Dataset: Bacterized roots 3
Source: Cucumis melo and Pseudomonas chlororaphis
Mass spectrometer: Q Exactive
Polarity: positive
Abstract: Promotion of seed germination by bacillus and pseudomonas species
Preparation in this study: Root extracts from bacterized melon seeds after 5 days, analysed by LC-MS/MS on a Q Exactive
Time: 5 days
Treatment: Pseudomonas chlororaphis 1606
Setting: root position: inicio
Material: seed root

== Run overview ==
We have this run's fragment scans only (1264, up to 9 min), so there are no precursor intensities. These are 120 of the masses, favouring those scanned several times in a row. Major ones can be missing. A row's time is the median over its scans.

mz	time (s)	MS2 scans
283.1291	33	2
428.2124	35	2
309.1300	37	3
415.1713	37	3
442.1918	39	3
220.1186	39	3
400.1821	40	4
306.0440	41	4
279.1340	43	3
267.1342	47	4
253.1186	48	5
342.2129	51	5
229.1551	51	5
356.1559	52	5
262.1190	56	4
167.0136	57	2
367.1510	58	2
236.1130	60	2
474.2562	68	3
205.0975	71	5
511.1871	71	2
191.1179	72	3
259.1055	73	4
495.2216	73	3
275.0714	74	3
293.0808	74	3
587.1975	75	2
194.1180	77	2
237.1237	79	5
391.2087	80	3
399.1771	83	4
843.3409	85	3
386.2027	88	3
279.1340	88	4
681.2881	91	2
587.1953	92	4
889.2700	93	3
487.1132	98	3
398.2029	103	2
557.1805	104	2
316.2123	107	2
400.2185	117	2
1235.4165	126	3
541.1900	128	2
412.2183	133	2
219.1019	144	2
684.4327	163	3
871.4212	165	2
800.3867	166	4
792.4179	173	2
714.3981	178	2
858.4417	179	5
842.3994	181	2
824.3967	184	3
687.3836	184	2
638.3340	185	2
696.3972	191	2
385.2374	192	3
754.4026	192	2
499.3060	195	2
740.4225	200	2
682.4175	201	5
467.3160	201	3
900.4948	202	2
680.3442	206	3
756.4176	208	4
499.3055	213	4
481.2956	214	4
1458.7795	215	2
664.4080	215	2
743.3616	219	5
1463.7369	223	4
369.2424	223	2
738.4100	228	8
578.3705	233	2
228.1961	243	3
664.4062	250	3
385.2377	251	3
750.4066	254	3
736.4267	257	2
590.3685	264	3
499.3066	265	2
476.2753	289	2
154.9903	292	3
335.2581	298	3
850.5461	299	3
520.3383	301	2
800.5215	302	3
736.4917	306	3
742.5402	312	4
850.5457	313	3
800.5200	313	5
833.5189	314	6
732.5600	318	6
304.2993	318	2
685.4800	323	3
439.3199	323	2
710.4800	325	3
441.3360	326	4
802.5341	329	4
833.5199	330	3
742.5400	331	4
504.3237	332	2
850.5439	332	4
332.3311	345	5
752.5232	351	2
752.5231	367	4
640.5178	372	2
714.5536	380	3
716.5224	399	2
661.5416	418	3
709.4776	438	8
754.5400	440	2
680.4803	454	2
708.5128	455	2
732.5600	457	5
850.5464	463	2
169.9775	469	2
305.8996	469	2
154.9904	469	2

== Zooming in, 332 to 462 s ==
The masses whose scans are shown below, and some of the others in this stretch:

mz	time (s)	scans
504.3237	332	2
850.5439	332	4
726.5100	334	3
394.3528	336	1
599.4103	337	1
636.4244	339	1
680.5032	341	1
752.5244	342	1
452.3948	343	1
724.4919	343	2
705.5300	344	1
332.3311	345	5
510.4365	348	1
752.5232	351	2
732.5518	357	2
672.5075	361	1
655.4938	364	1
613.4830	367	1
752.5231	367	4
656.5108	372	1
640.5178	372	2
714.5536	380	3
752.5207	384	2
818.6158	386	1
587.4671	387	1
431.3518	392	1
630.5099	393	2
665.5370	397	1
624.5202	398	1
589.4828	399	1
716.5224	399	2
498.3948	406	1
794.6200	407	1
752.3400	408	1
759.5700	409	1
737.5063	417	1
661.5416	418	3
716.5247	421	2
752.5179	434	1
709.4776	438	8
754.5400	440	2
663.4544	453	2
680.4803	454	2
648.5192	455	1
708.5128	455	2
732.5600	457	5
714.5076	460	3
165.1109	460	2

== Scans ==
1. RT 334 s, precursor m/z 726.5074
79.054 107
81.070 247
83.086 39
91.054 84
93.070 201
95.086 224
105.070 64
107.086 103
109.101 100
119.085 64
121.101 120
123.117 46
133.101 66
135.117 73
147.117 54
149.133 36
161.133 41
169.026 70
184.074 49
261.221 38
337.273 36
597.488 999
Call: [M+NH4]+ of C40H69O8P; a weak lead is CCC=CCC=CCC=CCCCCCCCC(=O)OC(COC(=O)CCCCCCCC=CCC=CCCCCC)COP(=O)(O)OC or something close to it.
Annotated peaks:
184.074 C5H15NO4P+
169.026 C4H10O5P+
161.133 C12H17+
147.117 C11H15+
135.117 C10H15+
133.101 C10H13+
123.117 C9H15+
121.101 C9H13+
119.085 C9H11+
109.101 C8H13+
107.086 C8H11+
105.070 C8H9+
95.086 C7H11+
93.070 C7H9+
91.054 C7H7+
81.070 C6H9+
79.054 C6H7+

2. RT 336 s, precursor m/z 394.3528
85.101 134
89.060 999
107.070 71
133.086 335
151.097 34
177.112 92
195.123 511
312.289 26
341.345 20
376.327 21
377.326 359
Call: C21H48NO5+; most likely C21H44O5 as [M+NH4]+. No structure assigned.
Possible structures for C21H44O5 [M+NH4]+ (probability):
2-[2-[2-(2-tridecoxyethoxy)ethoxy]ethoxy]ethanol, CCCCCCCCCCCCCOCCOCCOCCOCCO, p=0.13
2-[2-[2-(2-tridecan-7-yloxyethoxy)ethoxy]ethoxy]ethanol, CCCCCCC(CCCCCC)OCCOCCOCCOCCO, p=0.06
CCCCCCCCCCCC(C)OCCOCCOCCOCCO (in silico), p=0.04
something else, p=0.77
Annotated peaks:
377.326 C21H45O5+ (NH3 lost)
195.123 C8H19O5+
107.070 C4H11O3+
85.101 C6H13+

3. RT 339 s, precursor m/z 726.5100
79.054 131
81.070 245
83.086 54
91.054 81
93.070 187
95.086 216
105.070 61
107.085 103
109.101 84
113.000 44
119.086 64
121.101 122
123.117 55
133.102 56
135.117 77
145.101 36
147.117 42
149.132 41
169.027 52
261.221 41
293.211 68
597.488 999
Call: [M+NH4]+ of C40H69O8P; a weak lead is CCC=CCC=CCC=CCCCCCCCC(=O)OC(COC(=O)CCCCCCCC=CCC=CCCCCC)COP(=O)(O)OC or something close to it.
Annotated peaks:
293.211 C18H29O3+
261.221 C18H29O+
169.027 C4H10O5P+
149.132 C11H17+
147.117 C11H15+
135.117 C10H15+
133.102 C10H13+
123.117 C9H15+
121.101 C9H13+
119.086 C9H11+
113.000 CH6O4P+
109.101 C8H13+
107.085 C8H11+
105.070 C8H9+
95.086 C7H11+
93.070 C7H9+
91.054 C7H7+
83.086 C6H11+
81.070 C6H9+
79.054 C6H7+

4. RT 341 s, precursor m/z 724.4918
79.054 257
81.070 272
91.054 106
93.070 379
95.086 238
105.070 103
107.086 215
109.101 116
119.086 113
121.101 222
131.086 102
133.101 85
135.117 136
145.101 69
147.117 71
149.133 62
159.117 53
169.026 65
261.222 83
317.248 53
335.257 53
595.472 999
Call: Ion formula probably C38H72NNaO8P+. Another ion of the same compound would help confirm this.
Annotated peaks:
317.248 C21H33O2+
261.222 C18H29O+
159.117 C12H15+
149.133 C11H17+
147.117 C11H15+
145.101 C11H13+
135.117 C10H15+
133.101 C10H13+
131.086 C10H11+
121.101 C9H13+
119.086 C9H11+
109.101 C8H13+
107.086 C8H11+
105.070 C8H9+
95.086 C7H11+
93.070 C7H9+
91.054 C7H7+
81.070 C6H9+
79.054 C6H7+

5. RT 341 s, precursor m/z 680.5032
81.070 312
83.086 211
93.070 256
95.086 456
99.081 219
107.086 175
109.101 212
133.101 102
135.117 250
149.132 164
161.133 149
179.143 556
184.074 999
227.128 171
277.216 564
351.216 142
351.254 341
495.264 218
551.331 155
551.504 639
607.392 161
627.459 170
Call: Fragments with one fitting formula: 161.133 C12H17+, 149.132 C11H17+, 135.117 C10H15+, 133.101 C10H13+, 109.101 C8H13+, 107.086 C8H11+, 99.081 C6H11O+, 95.086 C7H11+, 93.070 C7H9+, 83.086 C6H11+, 81.070 C6H9+. Ranked ion formulas (unconfirmed): C39H71NO6P+, score 0.27. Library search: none.

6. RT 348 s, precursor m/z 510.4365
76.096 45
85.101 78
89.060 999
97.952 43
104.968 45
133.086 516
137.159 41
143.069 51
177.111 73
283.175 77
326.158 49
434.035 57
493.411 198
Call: C27H60NO7+; most likely C27H56O7 as [M+NH4]+. No structure assigned.
Possible structures for C27H56O7 [M+NH4]+ (probability):
CCCCCCCCCCCCCCCOCCOCCOCCOCCOCCOCCO, p=0.50
something else, p=0.50
Annotated peaks:
493.411 C27H57O7+ (NH3 lost)
283.175 C12H27O7+
143.069 C7H11O3+
85.101 C6H13+

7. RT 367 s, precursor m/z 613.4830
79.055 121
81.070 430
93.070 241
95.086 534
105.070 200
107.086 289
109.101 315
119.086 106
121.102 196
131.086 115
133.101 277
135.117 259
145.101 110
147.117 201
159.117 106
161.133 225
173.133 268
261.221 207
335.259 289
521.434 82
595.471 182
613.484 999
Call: Composition C39H65O5+; not identified further.
Annotated peaks:
613.484 C39H65O5+ (precursor)
595.471 C39H63O4+ (H2O lost)
521.434 C36H57O2+ (C3H8O3 lost)
335.259 C21H35O3+
261.221 C18H29O+
173.133 C13H17+
161.133 C12H17+
159.117 C12H15+
147.117 C11H15+
145.101 C11H13+
135.117 C10H15+
133.101 C10H13+
131.086 C10H11+
121.102 C9H13+
119.086 C9H11+
109.101 C8H13+
107.086 C8H11+
105.070 C8H9+
95.086 C7H11+
93.070 C7H9+
81.070 C6H9+
79.055 C6H7+

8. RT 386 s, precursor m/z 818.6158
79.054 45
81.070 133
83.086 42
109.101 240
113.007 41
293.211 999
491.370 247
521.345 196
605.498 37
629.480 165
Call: Fragments with one fitting formula: 109.101 C8H13+, 81.070 C6H9+. No formula scored well. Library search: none.

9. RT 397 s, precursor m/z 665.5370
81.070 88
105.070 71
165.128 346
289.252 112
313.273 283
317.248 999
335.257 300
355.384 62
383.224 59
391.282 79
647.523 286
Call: Ion formula probably C40H73O7+.
Annotated peaks:
647.523 C40H71O6+ (H2O lost)
335.257 C21H35O3+
317.248 C21H33O2+
313.273 C19H37O3+
289.252 C20H33O+
165.128 C11H17O+
105.070 C8H9+
81.070 C6H9+

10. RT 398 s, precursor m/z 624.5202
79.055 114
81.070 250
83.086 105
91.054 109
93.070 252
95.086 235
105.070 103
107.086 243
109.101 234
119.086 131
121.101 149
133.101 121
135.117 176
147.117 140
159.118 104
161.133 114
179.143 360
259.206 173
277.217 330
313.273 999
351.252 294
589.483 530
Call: C37H70NO6+; most likely C37H66O6 as [M+NH4]+. No structure assigned.
Annotated peaks:
589.483 C37H65O5+ (H2O + NH3 lost)
351.252 C21H35O4+
313.273 C19H37O3+
277.217 C18H29O2+
259.206 C18H27O+
179.143 C12H19O+
161.133 C12H17+
159.118 C12H15+
147.117 C11H15+
135.117 C10H15+
133.101 C10H13+
121.101 C9H13+
119.086 C9H11+
109.101 C8H13+
107.086 C8H11+
105.070 C8H9+
95.086 C7H11+
93.070 C7H9+
91.054 C7H7+
83.086 C6H11+
81.070 C6H9+
79.055 C6H7+

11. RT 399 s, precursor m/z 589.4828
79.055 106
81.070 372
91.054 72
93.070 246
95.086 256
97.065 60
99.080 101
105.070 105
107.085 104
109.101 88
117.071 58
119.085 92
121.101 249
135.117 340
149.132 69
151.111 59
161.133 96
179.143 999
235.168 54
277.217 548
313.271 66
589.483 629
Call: Comes out with scan 10, and together they fit one molecule, C37H66O6, as [M+NH4]+ there and [M+H-H2O]+ here. So this ion is probably C37H65O5+.
Annotated peaks:
589.483 C37H65O5+ (precursor)
277.217 C18H29O2+
235.168 C15H23O2+
179.143 C12H19O+
161.133 C12H17+
151.111 C10H15O+
149.132 C11H17+
135.117 C10H15+
121.101 C9H13+
119.085 C9H11+
117.071 C9H9+
109.101 C8H13+
107.085 C8H11+
105.070 C8H9+
99.080 C6H11O+
97.065 C6H9O+
95.086 C7H11+
93.070 C7H9+
91.054 C7H7+
81.070 C6H9+
79.055 C6H7+

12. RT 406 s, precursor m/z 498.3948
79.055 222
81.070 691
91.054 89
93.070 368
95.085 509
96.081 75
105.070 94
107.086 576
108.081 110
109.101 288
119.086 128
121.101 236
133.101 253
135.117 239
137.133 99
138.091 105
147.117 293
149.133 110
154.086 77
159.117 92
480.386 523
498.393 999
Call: Composition C32H52NO3+; not identified further.
Annotated peaks:
498.393 C32H52NO3+ (precursor)
480.386 C32H50NO2+ (H2O lost)
159.117 C12H15+
154.086 C8H12NO2+
149.133 C11H17+
147.117 C11H15+
138.091 C8H12NO+
137.133 C10H17+
135.117 C10H15+
133.101 C10H13+
121.101 C9H13+
119.086 C9H11+
109.101 C8H13+
108.081 C7H10N+
107.086 C8H11+
105.070 C8H9+
96.081 C6H10N+
95.085 C7H11+
93.070 C7H9+
91.054 C7H7+
81.070 C6H9+
79.055 C6H7+

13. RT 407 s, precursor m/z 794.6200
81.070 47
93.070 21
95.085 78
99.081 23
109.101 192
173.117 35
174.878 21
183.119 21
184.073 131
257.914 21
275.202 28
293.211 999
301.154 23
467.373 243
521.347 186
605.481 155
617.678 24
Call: Fragments with one fitting formula: 109.101 C8H13+, 95.085 C7H11+. No formula scored well. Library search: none.

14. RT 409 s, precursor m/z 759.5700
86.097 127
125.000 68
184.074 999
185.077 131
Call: Probably PC 34:2, C42H80NO8P, as [M+H]+. What was isolated is the M+1 isotope of that ion.

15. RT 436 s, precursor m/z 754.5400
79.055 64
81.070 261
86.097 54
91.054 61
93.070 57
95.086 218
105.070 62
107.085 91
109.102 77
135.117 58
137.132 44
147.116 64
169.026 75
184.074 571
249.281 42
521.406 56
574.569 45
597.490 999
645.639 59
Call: Fragments are those of a phosphatidylcholine. Mass fits PC 34:4, C42H76NO8P, as [M+H]+.
Annotated peaks:
597.490 C39H65O4+
184.074 C5H15NO4P+
169.026 C4H10O5P+
147.116 C11H15+
137.132 C10H17+
135.117 C10H15+
109.102 C8H13+
107.085 C8H11+
105.070 C8H9+
95.086 C7H11+
93.070 C7H9+
91.054 C7H7+
86.097 C5H12N+
81.070 C6H9+
79.055 C6H7+

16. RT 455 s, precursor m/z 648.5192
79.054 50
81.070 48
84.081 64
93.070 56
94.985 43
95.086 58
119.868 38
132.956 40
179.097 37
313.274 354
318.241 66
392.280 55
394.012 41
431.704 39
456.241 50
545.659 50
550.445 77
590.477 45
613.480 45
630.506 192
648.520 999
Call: Ion formula probably C39H70NO6+. This scan alone may not settle the call.
Annotated peaks:
648.520 C39H70NO6+ (precursor)
590.477 C36H64NO5+ (C3H6O lost)
550.445 C33H60NO5+ (C6H10O lost)
392.280 C23H38NO4+
313.274 C19H37O3+
95.086 C7H11+
93.070 C7H9+
84.081 C5H10N+
81.070 C6H9+
79.054 C6H7+

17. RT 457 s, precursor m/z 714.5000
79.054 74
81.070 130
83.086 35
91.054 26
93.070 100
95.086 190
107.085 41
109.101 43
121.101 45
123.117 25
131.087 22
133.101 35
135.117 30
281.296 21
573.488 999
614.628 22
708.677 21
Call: Fragments with one fitting formula: 95.086 C7H11+, 93.070 C7H9+, 81.070 C6H9+, 79.054 C6H7+. No formula scored well. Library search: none.

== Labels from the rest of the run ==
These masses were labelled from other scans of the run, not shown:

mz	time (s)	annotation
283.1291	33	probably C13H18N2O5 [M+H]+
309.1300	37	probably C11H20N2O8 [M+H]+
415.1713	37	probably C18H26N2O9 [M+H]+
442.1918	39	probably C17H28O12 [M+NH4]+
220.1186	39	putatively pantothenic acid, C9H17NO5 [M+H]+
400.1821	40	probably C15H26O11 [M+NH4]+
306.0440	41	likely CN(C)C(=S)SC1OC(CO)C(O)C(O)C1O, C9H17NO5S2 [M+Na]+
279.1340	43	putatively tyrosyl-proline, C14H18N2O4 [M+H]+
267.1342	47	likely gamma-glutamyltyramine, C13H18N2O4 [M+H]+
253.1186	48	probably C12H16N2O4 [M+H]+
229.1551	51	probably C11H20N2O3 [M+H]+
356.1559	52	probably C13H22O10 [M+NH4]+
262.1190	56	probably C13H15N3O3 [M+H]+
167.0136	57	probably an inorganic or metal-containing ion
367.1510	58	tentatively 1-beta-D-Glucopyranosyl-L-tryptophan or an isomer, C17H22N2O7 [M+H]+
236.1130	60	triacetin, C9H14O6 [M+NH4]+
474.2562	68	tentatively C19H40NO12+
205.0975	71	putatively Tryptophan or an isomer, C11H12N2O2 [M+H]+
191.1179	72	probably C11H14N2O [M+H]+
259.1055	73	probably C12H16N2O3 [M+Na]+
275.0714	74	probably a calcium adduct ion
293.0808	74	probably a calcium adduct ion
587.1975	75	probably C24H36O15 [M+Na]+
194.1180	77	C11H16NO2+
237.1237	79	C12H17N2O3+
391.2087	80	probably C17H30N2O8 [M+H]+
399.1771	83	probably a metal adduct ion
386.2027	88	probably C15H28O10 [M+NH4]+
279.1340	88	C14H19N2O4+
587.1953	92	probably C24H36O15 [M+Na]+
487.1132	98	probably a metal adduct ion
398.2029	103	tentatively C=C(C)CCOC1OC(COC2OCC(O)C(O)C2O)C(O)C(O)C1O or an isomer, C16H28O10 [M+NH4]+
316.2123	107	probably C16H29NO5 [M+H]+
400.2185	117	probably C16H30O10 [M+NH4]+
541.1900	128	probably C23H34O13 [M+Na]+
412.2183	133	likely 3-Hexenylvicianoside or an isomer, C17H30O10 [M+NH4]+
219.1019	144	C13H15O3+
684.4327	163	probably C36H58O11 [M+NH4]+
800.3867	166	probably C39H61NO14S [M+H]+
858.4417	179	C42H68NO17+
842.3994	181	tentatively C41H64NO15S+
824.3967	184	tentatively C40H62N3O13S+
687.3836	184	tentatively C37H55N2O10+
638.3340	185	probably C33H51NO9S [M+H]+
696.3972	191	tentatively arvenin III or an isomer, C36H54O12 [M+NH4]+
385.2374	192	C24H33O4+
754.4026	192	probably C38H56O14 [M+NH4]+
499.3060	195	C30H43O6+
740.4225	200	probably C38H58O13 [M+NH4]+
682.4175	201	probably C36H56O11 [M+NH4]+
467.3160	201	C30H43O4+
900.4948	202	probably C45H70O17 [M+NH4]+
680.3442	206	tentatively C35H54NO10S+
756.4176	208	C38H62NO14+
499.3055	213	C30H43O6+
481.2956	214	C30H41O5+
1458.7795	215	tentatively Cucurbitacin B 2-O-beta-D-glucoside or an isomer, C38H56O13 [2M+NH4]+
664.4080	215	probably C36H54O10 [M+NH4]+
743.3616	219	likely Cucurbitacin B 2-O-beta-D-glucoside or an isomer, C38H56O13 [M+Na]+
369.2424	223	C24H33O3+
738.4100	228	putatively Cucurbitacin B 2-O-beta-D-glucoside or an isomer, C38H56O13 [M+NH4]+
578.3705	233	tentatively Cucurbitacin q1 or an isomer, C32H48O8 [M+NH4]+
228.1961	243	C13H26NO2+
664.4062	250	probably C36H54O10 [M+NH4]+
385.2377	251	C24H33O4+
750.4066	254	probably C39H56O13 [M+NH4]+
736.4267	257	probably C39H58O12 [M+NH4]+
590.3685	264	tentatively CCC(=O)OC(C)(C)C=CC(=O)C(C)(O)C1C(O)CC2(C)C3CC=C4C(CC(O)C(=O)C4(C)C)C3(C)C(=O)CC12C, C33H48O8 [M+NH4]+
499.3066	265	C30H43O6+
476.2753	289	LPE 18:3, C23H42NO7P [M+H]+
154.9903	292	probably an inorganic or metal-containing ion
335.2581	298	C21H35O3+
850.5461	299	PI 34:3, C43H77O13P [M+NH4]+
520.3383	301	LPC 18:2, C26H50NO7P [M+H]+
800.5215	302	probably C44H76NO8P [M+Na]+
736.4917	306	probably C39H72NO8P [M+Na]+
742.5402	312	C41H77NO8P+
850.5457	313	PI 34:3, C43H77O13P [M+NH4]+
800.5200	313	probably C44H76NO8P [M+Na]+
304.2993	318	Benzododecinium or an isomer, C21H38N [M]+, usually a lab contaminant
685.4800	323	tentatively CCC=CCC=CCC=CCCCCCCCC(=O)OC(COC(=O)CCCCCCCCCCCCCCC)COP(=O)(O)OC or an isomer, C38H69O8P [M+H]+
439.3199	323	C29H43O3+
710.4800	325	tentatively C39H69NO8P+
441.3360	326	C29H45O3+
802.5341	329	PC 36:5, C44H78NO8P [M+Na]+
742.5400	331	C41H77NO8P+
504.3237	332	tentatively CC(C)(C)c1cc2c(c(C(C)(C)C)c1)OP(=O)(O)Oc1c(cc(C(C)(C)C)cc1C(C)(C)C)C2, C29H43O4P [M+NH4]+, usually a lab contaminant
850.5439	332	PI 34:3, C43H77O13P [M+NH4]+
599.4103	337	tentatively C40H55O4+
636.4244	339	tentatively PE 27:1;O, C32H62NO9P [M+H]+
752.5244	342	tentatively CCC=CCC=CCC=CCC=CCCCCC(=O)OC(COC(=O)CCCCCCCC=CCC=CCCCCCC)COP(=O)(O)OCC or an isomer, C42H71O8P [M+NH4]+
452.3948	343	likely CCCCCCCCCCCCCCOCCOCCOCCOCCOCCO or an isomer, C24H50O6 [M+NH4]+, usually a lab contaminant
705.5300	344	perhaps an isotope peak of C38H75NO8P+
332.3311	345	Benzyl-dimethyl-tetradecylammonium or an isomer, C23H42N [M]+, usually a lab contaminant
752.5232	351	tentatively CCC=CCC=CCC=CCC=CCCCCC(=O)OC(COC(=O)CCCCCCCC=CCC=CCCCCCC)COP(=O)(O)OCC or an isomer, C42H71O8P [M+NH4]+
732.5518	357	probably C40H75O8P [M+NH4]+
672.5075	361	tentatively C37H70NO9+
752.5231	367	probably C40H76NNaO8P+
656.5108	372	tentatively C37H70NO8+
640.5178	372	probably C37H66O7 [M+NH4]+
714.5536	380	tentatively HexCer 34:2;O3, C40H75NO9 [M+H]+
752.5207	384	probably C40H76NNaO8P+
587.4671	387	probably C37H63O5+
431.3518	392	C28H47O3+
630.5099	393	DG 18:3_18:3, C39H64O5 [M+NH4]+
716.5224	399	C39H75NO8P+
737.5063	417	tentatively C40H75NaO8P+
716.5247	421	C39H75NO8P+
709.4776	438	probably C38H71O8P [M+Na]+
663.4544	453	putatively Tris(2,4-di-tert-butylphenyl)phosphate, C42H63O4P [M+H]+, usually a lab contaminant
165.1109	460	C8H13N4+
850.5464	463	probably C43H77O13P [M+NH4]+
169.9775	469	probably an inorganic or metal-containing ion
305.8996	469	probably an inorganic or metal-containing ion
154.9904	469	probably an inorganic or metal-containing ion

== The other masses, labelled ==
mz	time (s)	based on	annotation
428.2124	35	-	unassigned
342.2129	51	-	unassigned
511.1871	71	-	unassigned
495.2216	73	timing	probably [2M+Na]+ of the molecule that gives 259.1055 (C12H16N2O3)
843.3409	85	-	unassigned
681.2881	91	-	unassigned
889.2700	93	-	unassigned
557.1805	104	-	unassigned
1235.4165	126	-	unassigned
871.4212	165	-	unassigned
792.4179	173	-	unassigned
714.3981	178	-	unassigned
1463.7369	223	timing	probably [2M+Na]+ of the molecule that gives 738.4100 (putatively Cucurbitacin B 2-O-beta-D-glucoside or an isomer)
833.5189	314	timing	probably [M+H]+ of the molecule that gives 850.5457 (PI 34:3)
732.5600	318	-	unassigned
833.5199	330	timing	probably [M+H]+ of the molecule that gives 850.5439 (PI 34:3)
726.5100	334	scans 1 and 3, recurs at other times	tentatively CCC=CCC=CCC=CCCCCCCCC(=O)OC(COC(=O)CCCCCCCC=CCC=CCCCCC)COP(=O)(O)OC or an isomer, C40H69O8P [M+NH4]+ (perhaps background, or a peak's tail)
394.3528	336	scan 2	probably C21H44O5 [M+NH4]+
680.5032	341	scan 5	unassigned
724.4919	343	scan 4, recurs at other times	tentatively C38H72NNaO8P+ (perhaps background, or a peak's tail)
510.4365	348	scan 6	probably C27H56O7 [M+NH4]+
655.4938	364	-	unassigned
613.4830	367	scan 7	C39H65O5+
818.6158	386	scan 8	unassigned
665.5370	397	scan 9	tentatively C40H73O7+
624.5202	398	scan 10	probably C37H66O6 [M+NH4]+
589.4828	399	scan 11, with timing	probably [M+H-H2O]+ of the molecule that gives 624.5202 (C37H66O6)
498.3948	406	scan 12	C32H52NO3+
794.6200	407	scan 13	unassigned
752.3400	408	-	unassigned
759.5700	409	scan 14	perhaps an isotope peak of C42H81NO8P+
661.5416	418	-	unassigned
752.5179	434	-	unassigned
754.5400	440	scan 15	PC 34:4, C42H76NO8P [M+H]+
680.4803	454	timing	probably [M+NH4]+ of the molecule that gives 663.4544 (putatively Tris(2,4-di-tert-butylphenyl)phosphate), usually a lab contaminant
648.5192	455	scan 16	tentatively C39H70NO6+
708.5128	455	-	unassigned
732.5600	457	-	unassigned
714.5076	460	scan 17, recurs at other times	unassigned (perhaps background, or a peak's tail)

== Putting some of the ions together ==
- At 73 s, 2 masses probably come from one molecule, C12H16N2O3: 259.1055 [M+Na]+ and 495.2216 [2M+Na]+.
- At 228 s, 2 masses probably come from one molecule, putatively Cucurbitacin B 2-O-beta-D-glucoside or an isomer (C38H56O13): 738.4100 [M+NH4]+ and 1463.7369 [2M+Na]+.
- At 313 s, 2 masses probably come from one molecule, PI 34:3 (C43H77O13P): 850.5457 [M+NH4]+ and 833.5189 [M+H]+.
- At 332 s, 2 masses probably come from one molecule, PI 34:3 (C43H77O13P): 850.5439 [M+NH4]+ and 833.5199 [M+H]+.
- At 398 s, 2 masses probably come from one molecule, C37H66O6: 624.5202 [M+NH4]+ and 589.4828 [M+H-H2O]+.
- At 453 s, 2 masses probably come from one molecule, putatively Tris(2,4-di-tert-butylphenyl)phosphate (C42H63O4P), usually a lab contaminant: 663.4544 [M+H]+ and 680.4803 [M+NH4]+.